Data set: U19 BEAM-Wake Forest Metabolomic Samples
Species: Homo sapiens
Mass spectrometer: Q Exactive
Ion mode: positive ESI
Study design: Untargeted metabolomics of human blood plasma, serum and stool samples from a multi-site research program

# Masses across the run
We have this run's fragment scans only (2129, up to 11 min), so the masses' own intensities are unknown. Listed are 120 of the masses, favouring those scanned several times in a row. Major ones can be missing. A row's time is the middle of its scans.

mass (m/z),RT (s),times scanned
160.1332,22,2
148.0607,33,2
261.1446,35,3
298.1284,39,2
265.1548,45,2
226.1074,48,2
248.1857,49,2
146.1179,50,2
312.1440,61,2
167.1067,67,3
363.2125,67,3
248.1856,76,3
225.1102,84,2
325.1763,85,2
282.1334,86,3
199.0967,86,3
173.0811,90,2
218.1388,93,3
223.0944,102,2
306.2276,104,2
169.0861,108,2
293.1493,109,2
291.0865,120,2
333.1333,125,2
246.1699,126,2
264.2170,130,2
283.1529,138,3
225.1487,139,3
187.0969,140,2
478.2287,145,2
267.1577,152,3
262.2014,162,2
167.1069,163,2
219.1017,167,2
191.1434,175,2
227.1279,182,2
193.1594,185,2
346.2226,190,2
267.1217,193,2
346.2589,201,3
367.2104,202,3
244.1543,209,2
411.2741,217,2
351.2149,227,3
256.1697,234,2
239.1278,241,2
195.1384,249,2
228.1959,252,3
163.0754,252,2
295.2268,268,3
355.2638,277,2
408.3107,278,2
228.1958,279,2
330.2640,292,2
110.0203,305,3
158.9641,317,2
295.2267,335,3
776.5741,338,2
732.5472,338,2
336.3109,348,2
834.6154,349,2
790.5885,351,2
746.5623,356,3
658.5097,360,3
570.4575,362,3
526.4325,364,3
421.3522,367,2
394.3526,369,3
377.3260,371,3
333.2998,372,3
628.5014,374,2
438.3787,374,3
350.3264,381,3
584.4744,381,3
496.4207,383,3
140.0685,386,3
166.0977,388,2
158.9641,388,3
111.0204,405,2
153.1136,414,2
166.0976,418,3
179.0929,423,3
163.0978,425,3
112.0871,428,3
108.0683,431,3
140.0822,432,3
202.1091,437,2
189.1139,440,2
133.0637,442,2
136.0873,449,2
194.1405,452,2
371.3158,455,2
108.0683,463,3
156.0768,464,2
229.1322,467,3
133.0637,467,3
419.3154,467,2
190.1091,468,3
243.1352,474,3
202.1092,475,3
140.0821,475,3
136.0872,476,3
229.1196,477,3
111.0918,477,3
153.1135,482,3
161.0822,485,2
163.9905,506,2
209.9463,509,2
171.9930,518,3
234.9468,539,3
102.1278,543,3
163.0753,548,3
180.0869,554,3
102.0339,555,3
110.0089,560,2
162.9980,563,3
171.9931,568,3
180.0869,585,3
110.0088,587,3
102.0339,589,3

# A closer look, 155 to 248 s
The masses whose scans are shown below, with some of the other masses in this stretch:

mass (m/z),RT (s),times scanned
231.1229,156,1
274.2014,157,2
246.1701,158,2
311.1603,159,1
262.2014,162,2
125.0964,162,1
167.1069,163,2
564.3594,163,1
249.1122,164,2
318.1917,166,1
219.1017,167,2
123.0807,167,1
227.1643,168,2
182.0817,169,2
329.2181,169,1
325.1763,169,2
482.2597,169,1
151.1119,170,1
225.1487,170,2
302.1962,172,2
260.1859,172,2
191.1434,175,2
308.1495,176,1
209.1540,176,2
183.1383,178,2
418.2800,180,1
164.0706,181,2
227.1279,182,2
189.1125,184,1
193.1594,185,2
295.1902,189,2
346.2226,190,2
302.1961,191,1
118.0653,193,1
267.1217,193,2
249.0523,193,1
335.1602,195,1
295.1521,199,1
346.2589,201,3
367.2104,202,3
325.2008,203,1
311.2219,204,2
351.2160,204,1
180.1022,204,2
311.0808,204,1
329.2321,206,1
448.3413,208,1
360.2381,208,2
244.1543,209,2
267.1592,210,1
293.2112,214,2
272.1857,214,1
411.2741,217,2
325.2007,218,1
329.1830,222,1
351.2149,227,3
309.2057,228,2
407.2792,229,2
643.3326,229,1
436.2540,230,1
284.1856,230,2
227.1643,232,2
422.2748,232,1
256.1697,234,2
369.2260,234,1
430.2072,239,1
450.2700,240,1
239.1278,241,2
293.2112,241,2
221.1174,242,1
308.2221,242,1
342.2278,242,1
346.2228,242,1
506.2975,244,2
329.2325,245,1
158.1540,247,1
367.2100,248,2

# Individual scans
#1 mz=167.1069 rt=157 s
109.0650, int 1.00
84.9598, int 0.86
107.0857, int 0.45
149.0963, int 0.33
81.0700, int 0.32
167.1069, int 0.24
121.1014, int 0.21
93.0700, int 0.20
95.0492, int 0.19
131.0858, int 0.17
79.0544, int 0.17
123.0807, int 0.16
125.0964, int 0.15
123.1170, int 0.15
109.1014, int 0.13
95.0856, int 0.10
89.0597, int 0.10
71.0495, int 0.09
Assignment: Composition C10H15O2+; not identified further. (p = 1.00).
Assigned peaks: 167.1069 C10H15O2+ (precursor); 149.0963 C10H13O+; 131.0858 C10H11+; 125.0964 C8H13O+; 123.1170 C9H15+; 123.0807 C8H11O+; 121.1014 C9H13+; 109.1014 C8H13+; 109.0650 C7H9O+; 107.0857 C8H11+; 95.0856 C7H11+; 95.0492 C6H7O+; 93.0700 C7H9+; 81.0700 C6H9+; 79.0544 C6H7+; 71.0495 C4H7O+

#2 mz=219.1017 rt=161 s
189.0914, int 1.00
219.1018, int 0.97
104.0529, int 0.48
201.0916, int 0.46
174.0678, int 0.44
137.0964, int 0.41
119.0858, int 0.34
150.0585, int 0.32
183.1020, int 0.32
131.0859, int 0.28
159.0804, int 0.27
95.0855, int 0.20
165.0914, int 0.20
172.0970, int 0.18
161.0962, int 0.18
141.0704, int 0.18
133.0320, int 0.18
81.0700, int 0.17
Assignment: Composition C13H15O3+; not identified further. (p = 1.00).
Assigned peaks: 219.1018 C13H15O3+ (precursor); 201.0916 C13H13O2+; 189.0914 C12H13O2+; 174.0678 C11H10O2+•; 165.0914 C10H13O2+; 161.0962 C11H13O+; 159.0804 C11H11O+; 141.0704 C11H9+; 137.0964 C9H13O+; 131.0859 C10H11+; 119.0858 C9H11+; 95.0855 C7H11+; 81.0700 C6H9+

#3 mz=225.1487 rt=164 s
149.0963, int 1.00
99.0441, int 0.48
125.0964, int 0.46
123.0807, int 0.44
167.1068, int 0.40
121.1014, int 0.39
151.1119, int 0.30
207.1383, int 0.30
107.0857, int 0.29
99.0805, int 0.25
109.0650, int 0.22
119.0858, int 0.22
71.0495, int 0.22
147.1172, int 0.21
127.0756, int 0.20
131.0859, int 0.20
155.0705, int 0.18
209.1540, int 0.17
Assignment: Composition C13H21O3+; not identified further. (p = 1.00).
Assigned peaks: 207.1383 C13H19O2+; 167.1068 C10H15O2+; 155.0705 C8H11O3+; 151.1119 C10H15O+; 149.0963 C10H13O+; 147.1172 C11H15+; 131.0859 C10H11+; 127.0756 C7H11O2+; 125.0964 C8H13O+; 123.0807 C8H11O+; 121.1014 C9H13+; 119.0858 C9H11+; 109.0650 C7H9O+; 107.0857 C8H11+; 99.0805 C6H11O+; 99.0441 C5H7O2+; 71.0495 C4H7O+

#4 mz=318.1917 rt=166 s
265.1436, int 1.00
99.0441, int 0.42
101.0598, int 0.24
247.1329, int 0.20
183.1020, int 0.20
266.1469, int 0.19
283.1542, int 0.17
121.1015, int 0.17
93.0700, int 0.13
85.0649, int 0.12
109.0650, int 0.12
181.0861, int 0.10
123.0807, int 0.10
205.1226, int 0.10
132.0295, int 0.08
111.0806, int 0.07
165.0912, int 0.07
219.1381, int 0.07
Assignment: Ion C15H28NO6+, likely [M+NH4]+ of C15H24O6; structure open. (p = 0.99).
Assigned peaks: 283.1542 C15H23O5+; 265.1436 C15H21O4+; 247.1329 C15H19O3+; 219.1381 C14H19O2+; 205.1226 C13H17O2+; 183.1020 C10H15O3+; 165.0912 C10H13O2+; 123.0807 C8H11O+; 121.1015 C9H13+; 111.0806 C7H11O+; 109.0650 C7H9O+; 101.0598 C5H9O2+; 99.0441 C5H7O2+; 93.0700 C7H9+; 85.0649 C5H9O+

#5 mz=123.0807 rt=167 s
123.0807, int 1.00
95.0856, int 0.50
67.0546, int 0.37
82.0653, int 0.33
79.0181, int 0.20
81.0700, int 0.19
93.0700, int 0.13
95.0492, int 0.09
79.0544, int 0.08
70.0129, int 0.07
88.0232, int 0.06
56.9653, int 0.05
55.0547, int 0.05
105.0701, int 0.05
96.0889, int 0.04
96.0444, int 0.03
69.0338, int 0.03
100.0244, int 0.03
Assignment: Composition C8H11O+; not identified further. (p = 1.00).
Assigned peaks: 123.0807 C8H11O+ (precursor); 105.0701 C8H9+; 95.0856 C7H11+; 95.0492 C6H7O+; 93.0700 C7H9+; 81.0700 C6H9+; 79.0544 C6H7+; 79.0181 C5H3O+; 69.0338 C4H5O+; 67.0546 C5H7+; 55.0547 C4H7+

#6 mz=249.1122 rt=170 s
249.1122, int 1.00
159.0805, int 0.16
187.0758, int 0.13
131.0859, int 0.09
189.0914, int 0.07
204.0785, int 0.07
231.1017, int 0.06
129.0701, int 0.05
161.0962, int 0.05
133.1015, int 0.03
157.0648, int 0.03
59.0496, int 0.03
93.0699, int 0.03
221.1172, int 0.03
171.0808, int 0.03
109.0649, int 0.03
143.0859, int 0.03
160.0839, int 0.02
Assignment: Composition C14H17O4+; not identified further. (p = 1.00).
Assigned peaks: 249.1122 C14H17O4+ (precursor); 231.1017 C14H15O3+; 221.1172 C13H17O3+; 204.0785 C12H12O3+•; 189.0914 C12H13O2+; 187.0758 C12H11O2+; 171.0808 C12H11O+; 161.0962 C11H13O+; 159.0805 C11H11O+; 157.0648 C11H9O+; 143.0859 C11H11+; 133.1015 C10H13+; 131.0859 C10H11+; 129.0701 C10H9+; 109.0649 C7H9O+; 93.0699 C7H9+; 59.0496 C3H7O+

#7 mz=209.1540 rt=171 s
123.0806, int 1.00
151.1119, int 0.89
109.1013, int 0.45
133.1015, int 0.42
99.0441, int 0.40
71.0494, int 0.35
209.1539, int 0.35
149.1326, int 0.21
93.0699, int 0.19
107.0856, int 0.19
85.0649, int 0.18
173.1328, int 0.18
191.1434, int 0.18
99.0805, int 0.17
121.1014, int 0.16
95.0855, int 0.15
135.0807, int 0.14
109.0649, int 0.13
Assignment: Composition C13H21O2+; not identified further. (p = 1.00).
Assigned peaks: 209.1539 C13H21O2+ (precursor); 191.1434 C13H19O+; 173.1328 C13H17+; 151.1119 C10H15O+; 149.1326 C11H17+; 135.0807 C9H11O+; 133.1015 C10H13+; 123.0806 C8H11O+; 121.1014 C9H13+; 109.1013 C8H13+; 109.0649 C7H9O+; 107.0856 C8H11+; 99.0805 C6H11O+; 99.0441 C5H7O2+; 95.0855 C7H11+; 93.0699 C7H9+; 85.0649 C5H9O+; 71.0494 C4H7O+

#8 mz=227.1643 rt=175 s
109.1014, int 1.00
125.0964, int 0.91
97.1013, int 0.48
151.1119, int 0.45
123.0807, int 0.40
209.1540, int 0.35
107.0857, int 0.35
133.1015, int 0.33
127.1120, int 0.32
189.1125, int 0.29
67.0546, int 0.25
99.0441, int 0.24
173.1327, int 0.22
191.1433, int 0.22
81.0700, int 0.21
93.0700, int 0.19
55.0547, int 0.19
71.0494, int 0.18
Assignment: Ion C13H23O3+, likely [M+H]+ of C13H22O3; structure open. (p = 0.83).
Assigned peaks: 209.1540 C13H21O2+; 191.1433 C13H19O+; 173.1327 C13H17+; 151.1119 C10H15O+; 133.1015 C10H13+; 127.1120 C8H15O+; 125.0964 C8H13O+; 123.0807 C8H11O+; 109.1014 C8H13+; 107.0857 C8H11+; 99.0441 C5H7O2+; 97.1013 C7H13+; 93.0700 C7H9+; 81.0700 C6H9+; 71.0494 C4H7O+; 67.0546 C5H7+; 55.0547 C4H7+

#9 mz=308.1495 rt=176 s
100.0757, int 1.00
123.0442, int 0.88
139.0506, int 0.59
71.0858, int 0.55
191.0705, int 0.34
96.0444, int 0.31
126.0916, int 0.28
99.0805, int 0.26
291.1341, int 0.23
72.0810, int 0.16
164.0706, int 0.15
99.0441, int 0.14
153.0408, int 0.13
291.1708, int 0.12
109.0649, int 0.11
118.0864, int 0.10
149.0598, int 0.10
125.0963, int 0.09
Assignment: Best ion formula, uncertain: C16H22NO5+. (p = 0.78).
Assigned peaks: 191.0705 C11H11O3+; 164.0706 C9H10NO2+; 149.0598 C9H9O2+; 126.0916 C7H12NO+; 125.0963 C8H13O+; 123.0442 C7H7O2+; 118.0864 C5H12NO2+; 109.0649 C7H9O+; 100.0757 C5H10NO+; 99.0805 C6H11O+; 99.0441 C5H7O2+; 96.0444 C5H6NO+; 72.0810 C4H10N+; 71.0858 C5H11+

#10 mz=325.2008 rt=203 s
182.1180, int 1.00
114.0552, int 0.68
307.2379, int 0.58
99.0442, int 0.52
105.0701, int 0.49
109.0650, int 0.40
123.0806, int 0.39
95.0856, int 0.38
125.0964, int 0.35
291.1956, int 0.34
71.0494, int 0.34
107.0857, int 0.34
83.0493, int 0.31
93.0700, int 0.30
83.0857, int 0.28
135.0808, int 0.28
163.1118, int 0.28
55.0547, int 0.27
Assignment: Composition C18H29O5+; not identified further. A better scan would help confirm this. (p = 0.93).
Assigned peaks: 163.1118 C11H15O+; 135.0808 C9H11O+; 125.0964 C8H13O+; 123.0806 C8H11O+; 109.0650 C7H9O+; 107.0857 C8H11+; 105.0701 C8H9+; 99.0442 C5H7O2+; 95.0856 C7H11+; 93.0700 C7H9+; 83.0857 C6H11+; 83.0493 C5H7O+; 71.0494 C4H7O+; 55.0547 C4H7+

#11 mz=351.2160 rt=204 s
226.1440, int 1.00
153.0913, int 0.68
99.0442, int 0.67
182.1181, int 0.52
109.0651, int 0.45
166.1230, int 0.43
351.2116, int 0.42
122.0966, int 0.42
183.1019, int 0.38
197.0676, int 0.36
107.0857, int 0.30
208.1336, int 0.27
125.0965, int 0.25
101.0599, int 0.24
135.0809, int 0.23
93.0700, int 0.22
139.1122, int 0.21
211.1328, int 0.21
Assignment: Composition C20H31O5+; not identified further. A better scan would help confirm this. (p = 0.94).
Assigned peaks: 211.1328 C12H19O3+; 183.1019 C10H15O3+; 153.0913 C9H13O2+; 139.1122 C9H15O+; 135.0809 C9H11O+; 125.0965 C8H13O+; 109.0651 C7H9O+; 107.0857 C8H11+; 101.0599 C5H9O2+; 99.0442 C5H7O2+; 93.0700 C7H9+

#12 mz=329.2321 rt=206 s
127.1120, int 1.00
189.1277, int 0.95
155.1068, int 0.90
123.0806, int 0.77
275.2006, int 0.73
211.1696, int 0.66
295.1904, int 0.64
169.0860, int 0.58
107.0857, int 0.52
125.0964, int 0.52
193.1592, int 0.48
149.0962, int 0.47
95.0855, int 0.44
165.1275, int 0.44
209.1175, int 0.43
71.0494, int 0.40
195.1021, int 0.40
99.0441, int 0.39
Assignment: Ion C18H33O5+, likely [M+H]+ of C18H32O5; structure open. (p = 0.84).
Assigned peaks: 295.1904 C17H27O4+; 275.2006 C18H27O2+; 211.1696 C13H23O2+; 193.1592 C13H21O+; 169.0860 C9H13O3+; 165.1275 C11H17O+; 155.1068 C9H15O2+; 149.0962 C10H13O+; 127.1120 C8H15O+; 125.0964 C8H13O+; 123.0806 C8H11O+; 107.0857 C8H11+; 99.0441 C5H7O2+; 95.0855 C7H11+; 71.0494 C4H7O+

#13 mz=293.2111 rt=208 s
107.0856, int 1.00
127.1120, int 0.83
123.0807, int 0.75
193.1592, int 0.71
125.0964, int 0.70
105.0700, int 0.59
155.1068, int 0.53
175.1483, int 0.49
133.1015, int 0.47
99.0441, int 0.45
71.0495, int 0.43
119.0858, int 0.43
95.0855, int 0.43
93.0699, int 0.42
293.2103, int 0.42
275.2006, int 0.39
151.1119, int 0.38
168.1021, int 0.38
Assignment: Composition C18H29O3+; not identified further. (p = 1.00).
Assigned peaks: 293.2103 C18H29O3+ (precursor); 275.2006 C18H27O2+; 193.1592 C13H21O+; 175.1483 C13H19+; 155.1068 C9H15O2+; 151.1119 C10H15O+; 133.1015 C10H13+; 127.1120 C8H15O+; 125.0964 C8H13O+; 123.0807 C8H11O+; 119.0858 C9H11+; 107.0856 C8H11+; 105.0700 C8H9+; 99.0441 C5H7O2+; 95.0855 C7H11+; 93.0699 C7H9+; 71.0495 C4H7O+

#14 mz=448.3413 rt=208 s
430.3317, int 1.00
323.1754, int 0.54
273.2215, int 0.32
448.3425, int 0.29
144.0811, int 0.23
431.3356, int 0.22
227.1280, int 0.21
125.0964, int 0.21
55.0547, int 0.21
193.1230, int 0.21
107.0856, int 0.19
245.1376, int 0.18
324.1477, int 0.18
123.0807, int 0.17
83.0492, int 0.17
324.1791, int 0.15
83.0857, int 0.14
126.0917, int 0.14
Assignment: Composition C27H46NO4+; not identified further. (p = 0.98).
Assigned peaks: 448.3425 C27H46NO4+ (precursor); 430.3317 C27H44NO3+; 273.2215 C19H29O+; 227.1280 C12H19O4+; 193.1230 C12H17O2+; 144.0811 C10H10N+; 126.0917 C7H12NO+; 125.0964 C8H13O+; 123.0807 C8H11O+; 107.0856 C8H11+; 83.0857 C6H11+; 83.0492 C5H7O+; 55.0547 C4H7+

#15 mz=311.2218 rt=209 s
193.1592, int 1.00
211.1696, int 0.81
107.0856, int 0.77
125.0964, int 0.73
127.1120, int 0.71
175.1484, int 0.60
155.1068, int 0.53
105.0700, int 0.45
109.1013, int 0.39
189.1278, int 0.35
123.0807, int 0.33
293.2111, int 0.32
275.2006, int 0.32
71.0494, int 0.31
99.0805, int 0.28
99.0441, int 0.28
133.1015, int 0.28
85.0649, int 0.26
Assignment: Composition C18H31O4+; not identified further. (p = 1.00).
Assigned peaks: 293.2111 C18H29O3+; 275.2006 C18H27O2+; 211.1696 C13H23O2+; 193.1592 C13H21O+; 175.1484 C13H19+; 155.1068 C9H15O2+; 133.1015 C10H13+; 127.1120 C8H15O+; 125.0964 C8H13O+; 123.0807 C8H11O+; 109.1013 C8H13+; 107.0856 C8H11+; 105.0700 C8H9+; 99.0805 C6H11O+; 99.0441 C5H7O2+; 85.0649 C5H9O+; 71.0494 C4H7O+

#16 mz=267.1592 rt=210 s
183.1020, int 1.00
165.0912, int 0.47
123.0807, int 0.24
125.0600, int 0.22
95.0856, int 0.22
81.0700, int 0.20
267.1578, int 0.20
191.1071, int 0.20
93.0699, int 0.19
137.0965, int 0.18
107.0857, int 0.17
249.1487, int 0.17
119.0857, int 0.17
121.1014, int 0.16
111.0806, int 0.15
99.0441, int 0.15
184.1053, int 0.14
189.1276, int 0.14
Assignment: Composition C15H23O4+; not identified further. (p = 1.00).
Assigned peaks: 267.1578 C15H23O4+ (precursor); 249.1487 C15H21O3+; 191.1071 C12H15O2+; 189.1276 C13H17O+; 183.1020 C10H15O3+; 165.0912 C10H13O2+; 137.0965 C9H13O+; 125.0600 C7H9O2+; 123.0807 C8H11O+; 121.1014 C9H13+; 119.0857 C9H11+; 111.0806 C7H11O+; 107.0857 C8H11+; 99.0441 C5H7O2+; 95.0856 C7H11+; 93.0699 C7H9+; 81.0700 C6H9+

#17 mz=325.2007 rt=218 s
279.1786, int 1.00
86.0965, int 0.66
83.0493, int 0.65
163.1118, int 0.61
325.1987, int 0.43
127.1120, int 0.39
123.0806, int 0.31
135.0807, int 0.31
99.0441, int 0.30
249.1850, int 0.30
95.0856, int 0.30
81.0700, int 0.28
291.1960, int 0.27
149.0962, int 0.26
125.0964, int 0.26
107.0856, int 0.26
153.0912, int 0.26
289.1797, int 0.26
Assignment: Precursor loses 2 H2O to 289.1797. By mass alone: 163.1118 C11H15O+, 153.0912 C9H13O2+, 149.0962 C10H13O+, 135.0807 C9H11O+, 127.1120 C8H15O+, 125.0964 C8H13O+, 123.0806 C8H11O+, 107.0856 C8H11+, 99.0441 C5H7O2+, 95.0856 C7H11+, 86.0965 C5H12N+, 83.0493 C5H7O+, 81.0700 C6H9+. Possible markers: 86.0965 (leucine or isoleucine immonium). No confident formula. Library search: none.

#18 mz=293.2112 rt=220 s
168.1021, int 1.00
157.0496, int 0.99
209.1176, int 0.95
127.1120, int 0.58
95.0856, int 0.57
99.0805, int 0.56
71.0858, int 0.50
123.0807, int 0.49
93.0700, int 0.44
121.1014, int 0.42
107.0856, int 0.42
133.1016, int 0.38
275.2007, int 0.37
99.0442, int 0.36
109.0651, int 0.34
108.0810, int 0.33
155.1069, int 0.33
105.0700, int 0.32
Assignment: Ion C18H29O3+, likely [M+H]+ of C18H28O3; structure open. (p = 0.76).
Assigned peaks: 275.2007 C18H27O2+; 209.1176 C12H17O3+; 155.1069 C9H15O2+; 133.1016 C10H13+; 127.1120 C8H15O+; 123.0807 C8H11O+; 121.1014 C9H13+; 109.0651 C7H9O+; 107.0856 C8H11+; 105.0700 C8H9+; 99.0805 C6H11O+; 99.0442 C5H7O2+; 95.0856 C7H11+; 93.0700 C7H9+; 71.0858 C5H11+

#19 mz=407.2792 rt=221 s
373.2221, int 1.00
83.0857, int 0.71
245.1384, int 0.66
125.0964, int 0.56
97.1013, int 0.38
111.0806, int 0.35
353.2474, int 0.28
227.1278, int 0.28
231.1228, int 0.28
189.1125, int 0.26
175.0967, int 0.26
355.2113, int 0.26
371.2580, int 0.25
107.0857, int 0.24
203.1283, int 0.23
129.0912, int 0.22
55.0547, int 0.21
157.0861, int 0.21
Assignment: Ion C24H39O5+, likely [M+H]+ of C24H38O5; structure open. (p = 0.96).
Chance of each structure for C24H38O5 [M+H]+: 3-alpha-7-beta-12-keto, CC(CCC(=O)O)C1CCC2C3C(O)CC4CC(O)CCC4(C)C3CC(=O)C12C (19%); 3alpha,12beta-Dihydroxy-11-oxo-5beta-cholan-24-oic Acid, CC(CCC(=O)O)C1CCC2C3CCC4CC(O)CCC4(C)C3C(=O)C(O)C12C (8%); 3alpha,9alpha-Dihydroxy-11-oxo-5beta-cholan-24-oic Acid, CC(CCC(=O)O)C1CCC2C3CCC4CC(O)CCC4(C)C3(O)C(=O)CC12C (7%); not listed (66%)
Assigned peaks: 371.2580 C24H35O3+; 353.2474 C24H33O2+; 245.1384 C12H21O5+; 231.1228 C11H19O5+; 227.1278 C12H19O4+; 203.1283 C10H19O4+; 189.1125 C9H17O4+; 175.0967 C8H15O4+; 157.0861 C8H13O3+; 129.0912 C7H13O2+; 125.0964 C8H13O+; 111.0806 C7H11O+; 107.0857 C8H11+; 97.1013 C7H13+; 83.0857 C6H11+; 55.0547 C4H7+

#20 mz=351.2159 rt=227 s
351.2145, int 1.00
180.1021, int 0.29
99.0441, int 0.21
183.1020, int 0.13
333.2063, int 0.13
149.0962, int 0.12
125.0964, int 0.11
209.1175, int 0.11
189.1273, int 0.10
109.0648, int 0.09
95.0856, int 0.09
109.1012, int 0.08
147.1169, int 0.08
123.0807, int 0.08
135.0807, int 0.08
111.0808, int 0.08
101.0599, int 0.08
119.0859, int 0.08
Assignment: Precursor loses H2O to 333.2063. By mass alone: 149.0962 C10H13O+, 147.1169 C11H15+, 135.0807 C9H11O+, 125.0964 C8H13O+, 123.0807 C8H11O+, 119.0859 C9H11+, 111.0808 C7H11O+, 109.1012 C8H13+, 109.0648 C7H9O+, 101.0599 C5H9O2+, 99.0441 C5H7O2+, 95.0856 C7H11+. No confident formula. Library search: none.

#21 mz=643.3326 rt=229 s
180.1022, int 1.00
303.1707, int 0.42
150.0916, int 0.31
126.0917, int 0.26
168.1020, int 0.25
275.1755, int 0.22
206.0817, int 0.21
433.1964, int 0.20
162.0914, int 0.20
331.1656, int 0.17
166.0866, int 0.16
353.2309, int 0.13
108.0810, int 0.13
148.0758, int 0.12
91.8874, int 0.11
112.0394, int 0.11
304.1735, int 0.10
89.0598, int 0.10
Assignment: By mass alone: 166.0866 C9H12NO2+, 150.0916 C9H12NO+, 126.0917 C7H12NO+, 112.0394 C5H6NO2+, 108.0810 C7H10N+, 89.0598 C4H9O2+. No confident formula. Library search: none.

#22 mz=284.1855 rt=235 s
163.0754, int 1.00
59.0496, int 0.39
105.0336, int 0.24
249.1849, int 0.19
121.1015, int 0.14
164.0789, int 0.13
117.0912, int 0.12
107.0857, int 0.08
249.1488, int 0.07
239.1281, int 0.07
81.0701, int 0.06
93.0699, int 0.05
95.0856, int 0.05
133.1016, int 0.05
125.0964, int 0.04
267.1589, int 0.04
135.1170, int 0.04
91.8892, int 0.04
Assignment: Best ion formula, uncertain: C15H26NO4+. Some main peaks are unassigned, so the spectrum may be mixed.

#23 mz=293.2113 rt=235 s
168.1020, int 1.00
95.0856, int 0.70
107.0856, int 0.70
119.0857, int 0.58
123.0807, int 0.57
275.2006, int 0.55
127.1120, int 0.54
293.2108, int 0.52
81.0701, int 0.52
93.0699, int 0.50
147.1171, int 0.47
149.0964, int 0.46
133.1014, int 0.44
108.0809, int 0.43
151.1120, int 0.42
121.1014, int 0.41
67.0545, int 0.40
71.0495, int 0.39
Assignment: Composition C18H29O3+; not identified further. (p = 1.00). Class: Fatty Acyls.
Assigned peaks: 293.2108 C18H29O3+ (precursor); 275.2006 C18H27O2+; 151.1120 C10H15O+; 149.0964 C10H13O+; 147.1171 C11H15+; 133.1014 C10H13+; 127.1120 C8H15O+; 123.0807 C8H11O+; 121.1014 C9H13+; 119.0857 C9H11+; 107.0856 C8H11+; 95.0856 C7H11+; 93.0699 C7H9+; 81.0701 C6H9+; 71.0495 C4H7O+; 67.0545 C5H7+

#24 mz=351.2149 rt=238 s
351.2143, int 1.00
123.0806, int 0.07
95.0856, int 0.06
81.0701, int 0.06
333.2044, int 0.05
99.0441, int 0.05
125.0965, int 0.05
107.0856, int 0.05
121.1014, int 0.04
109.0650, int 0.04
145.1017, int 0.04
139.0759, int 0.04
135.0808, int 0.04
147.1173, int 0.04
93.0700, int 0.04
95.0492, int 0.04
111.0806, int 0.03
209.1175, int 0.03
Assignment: Ion C18H32NaO5+, likely [M+Na]+ of C18H32O5; structure open. Another ion of the same compound would help confirm this. (p = 0.86).
Assigned peaks: 351.2143 C18H32NaO5+ (precursor); 333.2044 C18H30NaO4+; 209.1175 C12H17O3+; 147.1173 C11H15+; 145.1017 C11H13+; 139.0759 C8H11O2+; 135.0808 C9H11O+; 125.0965 C8H13O+; 123.0806 C8H11O+; 121.1014 C9H13+; 111.0806 C7H11O+; 109.0650 C7H9O+; 107.0856 C8H11+; 99.0441 C5H7O2+; 95.0856 C7H11+; 95.0492 C6H7O+; 93.0700 C7H9+; 81.0701 C6H9+

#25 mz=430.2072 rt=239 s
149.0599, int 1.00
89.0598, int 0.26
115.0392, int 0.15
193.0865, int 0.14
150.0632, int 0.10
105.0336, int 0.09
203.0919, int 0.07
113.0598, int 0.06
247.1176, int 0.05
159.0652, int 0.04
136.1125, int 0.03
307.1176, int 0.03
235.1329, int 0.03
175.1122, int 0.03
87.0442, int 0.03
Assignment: Ion C20H32NO9+, likely [M+NH4]+ of C20H28O9; structure open. (p = 0.96). Class: Benzene and substituted derivatives.
Chance of each structure for C20H28O9 [M+NH4]+: O=C(CCCC(=O)OCCOCCOC(=O)c1ccccc1)OCCOCCO (in silico) (12%); not listed (88%)
Assigned peaks: 247.1176 C11H19O6+; 203.0919 C9H15O5+; 193.0865 C11H13O3+; 149.0599 C9H9O2+; 115.0392 C5H7O3+; 113.0598 C6H9O2+; 105.0336 C7H5O+; 89.0598 C4H9O2+

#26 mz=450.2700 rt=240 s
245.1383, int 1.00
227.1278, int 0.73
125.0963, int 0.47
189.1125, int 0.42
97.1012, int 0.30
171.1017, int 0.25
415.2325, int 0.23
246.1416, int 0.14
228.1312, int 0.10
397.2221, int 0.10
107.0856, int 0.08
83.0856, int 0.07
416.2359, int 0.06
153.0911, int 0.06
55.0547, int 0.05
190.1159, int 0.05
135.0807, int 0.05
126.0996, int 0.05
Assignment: Best ion formula, uncertain: C21H40NO9+.
Assigned peaks: 415.2325 C21H35O8+; 397.2221 C21H33O7+; 245.1383 C12H21O5+; 227.1278 C12H19O4+; 189.1125 C9H17O4+; 171.1017 C9H15O3+; 153.0911 C9H13O2+; 135.0807 C9H11O+; 125.0963 C8H13O+; 107.0856 C8H11+; 97.1012 C7H13+; 83.0856 C6H11+; 55.0547 C4H7+

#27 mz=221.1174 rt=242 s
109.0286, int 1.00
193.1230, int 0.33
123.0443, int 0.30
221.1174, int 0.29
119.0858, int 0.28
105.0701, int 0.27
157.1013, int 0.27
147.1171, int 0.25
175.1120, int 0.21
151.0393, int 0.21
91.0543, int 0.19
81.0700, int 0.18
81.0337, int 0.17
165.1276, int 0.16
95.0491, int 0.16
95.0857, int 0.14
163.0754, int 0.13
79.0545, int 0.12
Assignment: Composition C13H17O3+; not identified further. (p = 1.00).
Chance of each structure for C13H18O4 [M+H-H2O]+: 8-(5-formylfuran-2-yl)octanoic acid, O=Cc1ccc(CCCCCCCC(=O)O)o1 (37%); not listed (63%)
Assigned peaks: 221.1174 C13H17O3+ (precursor); 193.1230 C12H17O2+; 175.1120 C12H15O+; 165.1276 C11H17O+; 163.0754 C10H11O2+; 157.1013 C12H13+; 151.0393 C8H7O3+; 147.1171 C11H15+; 123.0443 C7H7O2+; 119.0858 C9H11+; 109.0286 C6H5O2+; 105.0701 C8H9+; 95.0857 C7H11+; 95.0491 C6H7O+; 91.0543 C7H7+; 81.0700 C6H9+; 81.0337 C5H5O+; 79.0545 C6H7+

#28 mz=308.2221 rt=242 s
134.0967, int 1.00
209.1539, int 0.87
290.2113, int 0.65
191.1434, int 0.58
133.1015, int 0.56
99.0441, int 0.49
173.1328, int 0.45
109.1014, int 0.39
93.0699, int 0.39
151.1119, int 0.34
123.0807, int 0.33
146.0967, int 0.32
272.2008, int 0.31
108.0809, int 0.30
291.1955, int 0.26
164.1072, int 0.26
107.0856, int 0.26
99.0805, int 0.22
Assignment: Composition C18H30NO3+; not identified further. (p = 0.98).
Assigned peaks: 291.1955 C18H27O3+; 290.2113 C18H28NO2+; 272.2008 C18H26NO+; 209.1539 C13H21O2+; 191.1434 C13H19O+; 173.1328 C13H17+; 164.1072 C10H14NO+; 151.1119 C10H15O+; 146.0967 C10H12N+; 134.0967 C9H12N+; 133.1015 C10H13+; 123.0807 C8H11O+; 109.1014 C8H13+; 108.0809 C7H10N+; 107.0856 C8H11+; 99.0805 C6H11O+; 99.0441 C5H7O2+; 93.0699 C7H9+

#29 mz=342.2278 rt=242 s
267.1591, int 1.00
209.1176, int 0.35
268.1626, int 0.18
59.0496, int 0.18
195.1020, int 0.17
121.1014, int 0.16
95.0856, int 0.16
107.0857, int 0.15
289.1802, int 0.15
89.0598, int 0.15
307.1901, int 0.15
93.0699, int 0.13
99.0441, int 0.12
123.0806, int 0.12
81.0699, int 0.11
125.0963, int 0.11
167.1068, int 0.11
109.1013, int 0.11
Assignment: Ion C18H32NO5+, likely [M+NH4]+ of C18H28O5; structure open. (p = 0.99).
Assigned peaks: 307.1901 C18H27O4+; 289.1802 C18H25O3+; 267.1591 C15H23O4+; 209.1176 C12H17O3+; 195.1020 C11H15O3+; 167.1068 C10H15O2+; 125.0963 C8H13O+; 123.0806 C8H11O+; 121.1014 C9H13+; 109.1013 C8H13+; 107.0857 C8H11+; 99.0441 C5H7O2+; 95.0856 C7H11+; 93.0699 C7H9+; 81.0699 C6H9+; 59.0496 C3H7O+

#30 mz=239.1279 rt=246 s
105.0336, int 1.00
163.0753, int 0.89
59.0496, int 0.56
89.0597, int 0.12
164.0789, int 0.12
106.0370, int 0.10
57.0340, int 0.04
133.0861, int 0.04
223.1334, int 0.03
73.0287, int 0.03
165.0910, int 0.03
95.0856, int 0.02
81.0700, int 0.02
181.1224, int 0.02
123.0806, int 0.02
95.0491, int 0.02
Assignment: Ion C13H19O4+, likely [M+H]+ of C13H18O4; structure open. (p = 0.96).
Chance of each structure for C13H18O4 [M+H]+: 2-[2-(2-methoxyethoxy)ethoxy]-1-phenylethanone, COCCOCCOCC(=O)c1ccccc1 (14%); 1-(2-hydroxypropoxy)propan-2-yl benzoate, CC(O)COCC(C)OC(=O)c1ccccc1 (9%); not listed (77%)
Assigned peaks: 163.0753 C10H11O2+; 105.0336 C7H5O+; 89.0597 C4H9O2+; 59.0496 C3H7O+; 57.0340 C3H5O+

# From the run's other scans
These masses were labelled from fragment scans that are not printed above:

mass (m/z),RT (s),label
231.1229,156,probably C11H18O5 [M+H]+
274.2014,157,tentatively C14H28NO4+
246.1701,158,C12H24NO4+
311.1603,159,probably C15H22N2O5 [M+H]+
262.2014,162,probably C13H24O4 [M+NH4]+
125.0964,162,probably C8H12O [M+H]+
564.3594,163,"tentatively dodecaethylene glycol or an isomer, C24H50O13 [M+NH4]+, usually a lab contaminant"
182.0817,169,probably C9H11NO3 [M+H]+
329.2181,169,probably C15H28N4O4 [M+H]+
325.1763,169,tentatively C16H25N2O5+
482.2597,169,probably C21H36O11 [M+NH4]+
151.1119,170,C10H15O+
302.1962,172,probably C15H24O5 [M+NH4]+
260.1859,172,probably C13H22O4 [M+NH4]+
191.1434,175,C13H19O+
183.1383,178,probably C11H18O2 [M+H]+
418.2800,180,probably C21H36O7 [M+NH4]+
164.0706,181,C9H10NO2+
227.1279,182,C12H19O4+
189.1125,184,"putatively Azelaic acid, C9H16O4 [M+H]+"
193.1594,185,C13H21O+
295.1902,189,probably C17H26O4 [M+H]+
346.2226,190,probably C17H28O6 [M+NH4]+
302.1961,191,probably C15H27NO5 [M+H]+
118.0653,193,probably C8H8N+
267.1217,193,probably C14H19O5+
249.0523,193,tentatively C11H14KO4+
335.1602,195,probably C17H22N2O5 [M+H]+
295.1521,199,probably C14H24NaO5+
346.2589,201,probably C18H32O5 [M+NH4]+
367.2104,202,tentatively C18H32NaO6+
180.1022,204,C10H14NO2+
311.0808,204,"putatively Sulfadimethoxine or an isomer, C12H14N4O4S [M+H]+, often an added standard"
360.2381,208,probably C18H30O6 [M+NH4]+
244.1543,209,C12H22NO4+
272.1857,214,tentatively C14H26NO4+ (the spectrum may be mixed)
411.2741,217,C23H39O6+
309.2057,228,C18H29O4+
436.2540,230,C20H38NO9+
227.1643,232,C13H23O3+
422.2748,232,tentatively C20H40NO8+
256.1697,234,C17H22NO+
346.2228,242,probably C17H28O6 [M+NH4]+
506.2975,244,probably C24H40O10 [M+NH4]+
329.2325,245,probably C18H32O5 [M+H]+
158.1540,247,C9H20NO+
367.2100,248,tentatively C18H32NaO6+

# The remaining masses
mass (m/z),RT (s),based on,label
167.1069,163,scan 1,C10H15O2+
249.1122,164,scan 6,C14H17O4+
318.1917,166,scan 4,probably C15H24O6 [M+NH4]+
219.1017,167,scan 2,C13H15O3+
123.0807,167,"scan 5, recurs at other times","C8H11O+ (perhaps background, or a peak's tail)"
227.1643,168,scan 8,probably C13H22O3 [M+H]+
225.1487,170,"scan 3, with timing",probably [M+H-H2O]+ of the molecule that gives 260.1859 (C13H22O4)
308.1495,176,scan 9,tentatively C16H22NO5+
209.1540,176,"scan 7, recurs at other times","C13H21O2+ (perhaps background, or a peak's tail)"
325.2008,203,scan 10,probably C18H29O5+
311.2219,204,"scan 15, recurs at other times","C18H31O4+ (perhaps background, or a peak's tail)"
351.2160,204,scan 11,probably C20H31O5+
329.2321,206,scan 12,probably C18H32O5 [M+H]+
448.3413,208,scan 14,C27H46NO4+
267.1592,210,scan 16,C15H23O4+
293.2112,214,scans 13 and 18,probably C18H28O3 [M+H]+
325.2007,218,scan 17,unassigned
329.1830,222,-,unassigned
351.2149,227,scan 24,probably C18H32O5 [M+Na]+
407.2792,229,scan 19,probably C24H38O5 [M+H]+
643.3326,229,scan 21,unassigned
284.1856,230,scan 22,tentatively C15H26NO4+ (the spectrum may be mixed)
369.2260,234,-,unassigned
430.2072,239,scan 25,probably C20H28O9 [M+NH4]+
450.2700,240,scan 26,tentatively C21H40NO9+
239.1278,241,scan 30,probably C13H18O4 [M+H]+
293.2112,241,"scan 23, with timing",probably [M+H-2H2O]+ of the molecule that gives 329.2325 (C18H32O5)
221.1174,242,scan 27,C13H17O3+
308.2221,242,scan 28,C18H30NO3+
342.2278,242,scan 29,probably C18H28O5 [M+NH4]+

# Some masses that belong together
- At 172 s, 2 masses probably come from one molecule, C13H22O4: 260.1859 [M+NH4]+ and 225.1487 [M+H-H2O]+.
- At 245 s, 2 masses probably come from one molecule, C18H32O5: 329.2325 [M+H]+ and 293.2112 [M+H-2H2O]+.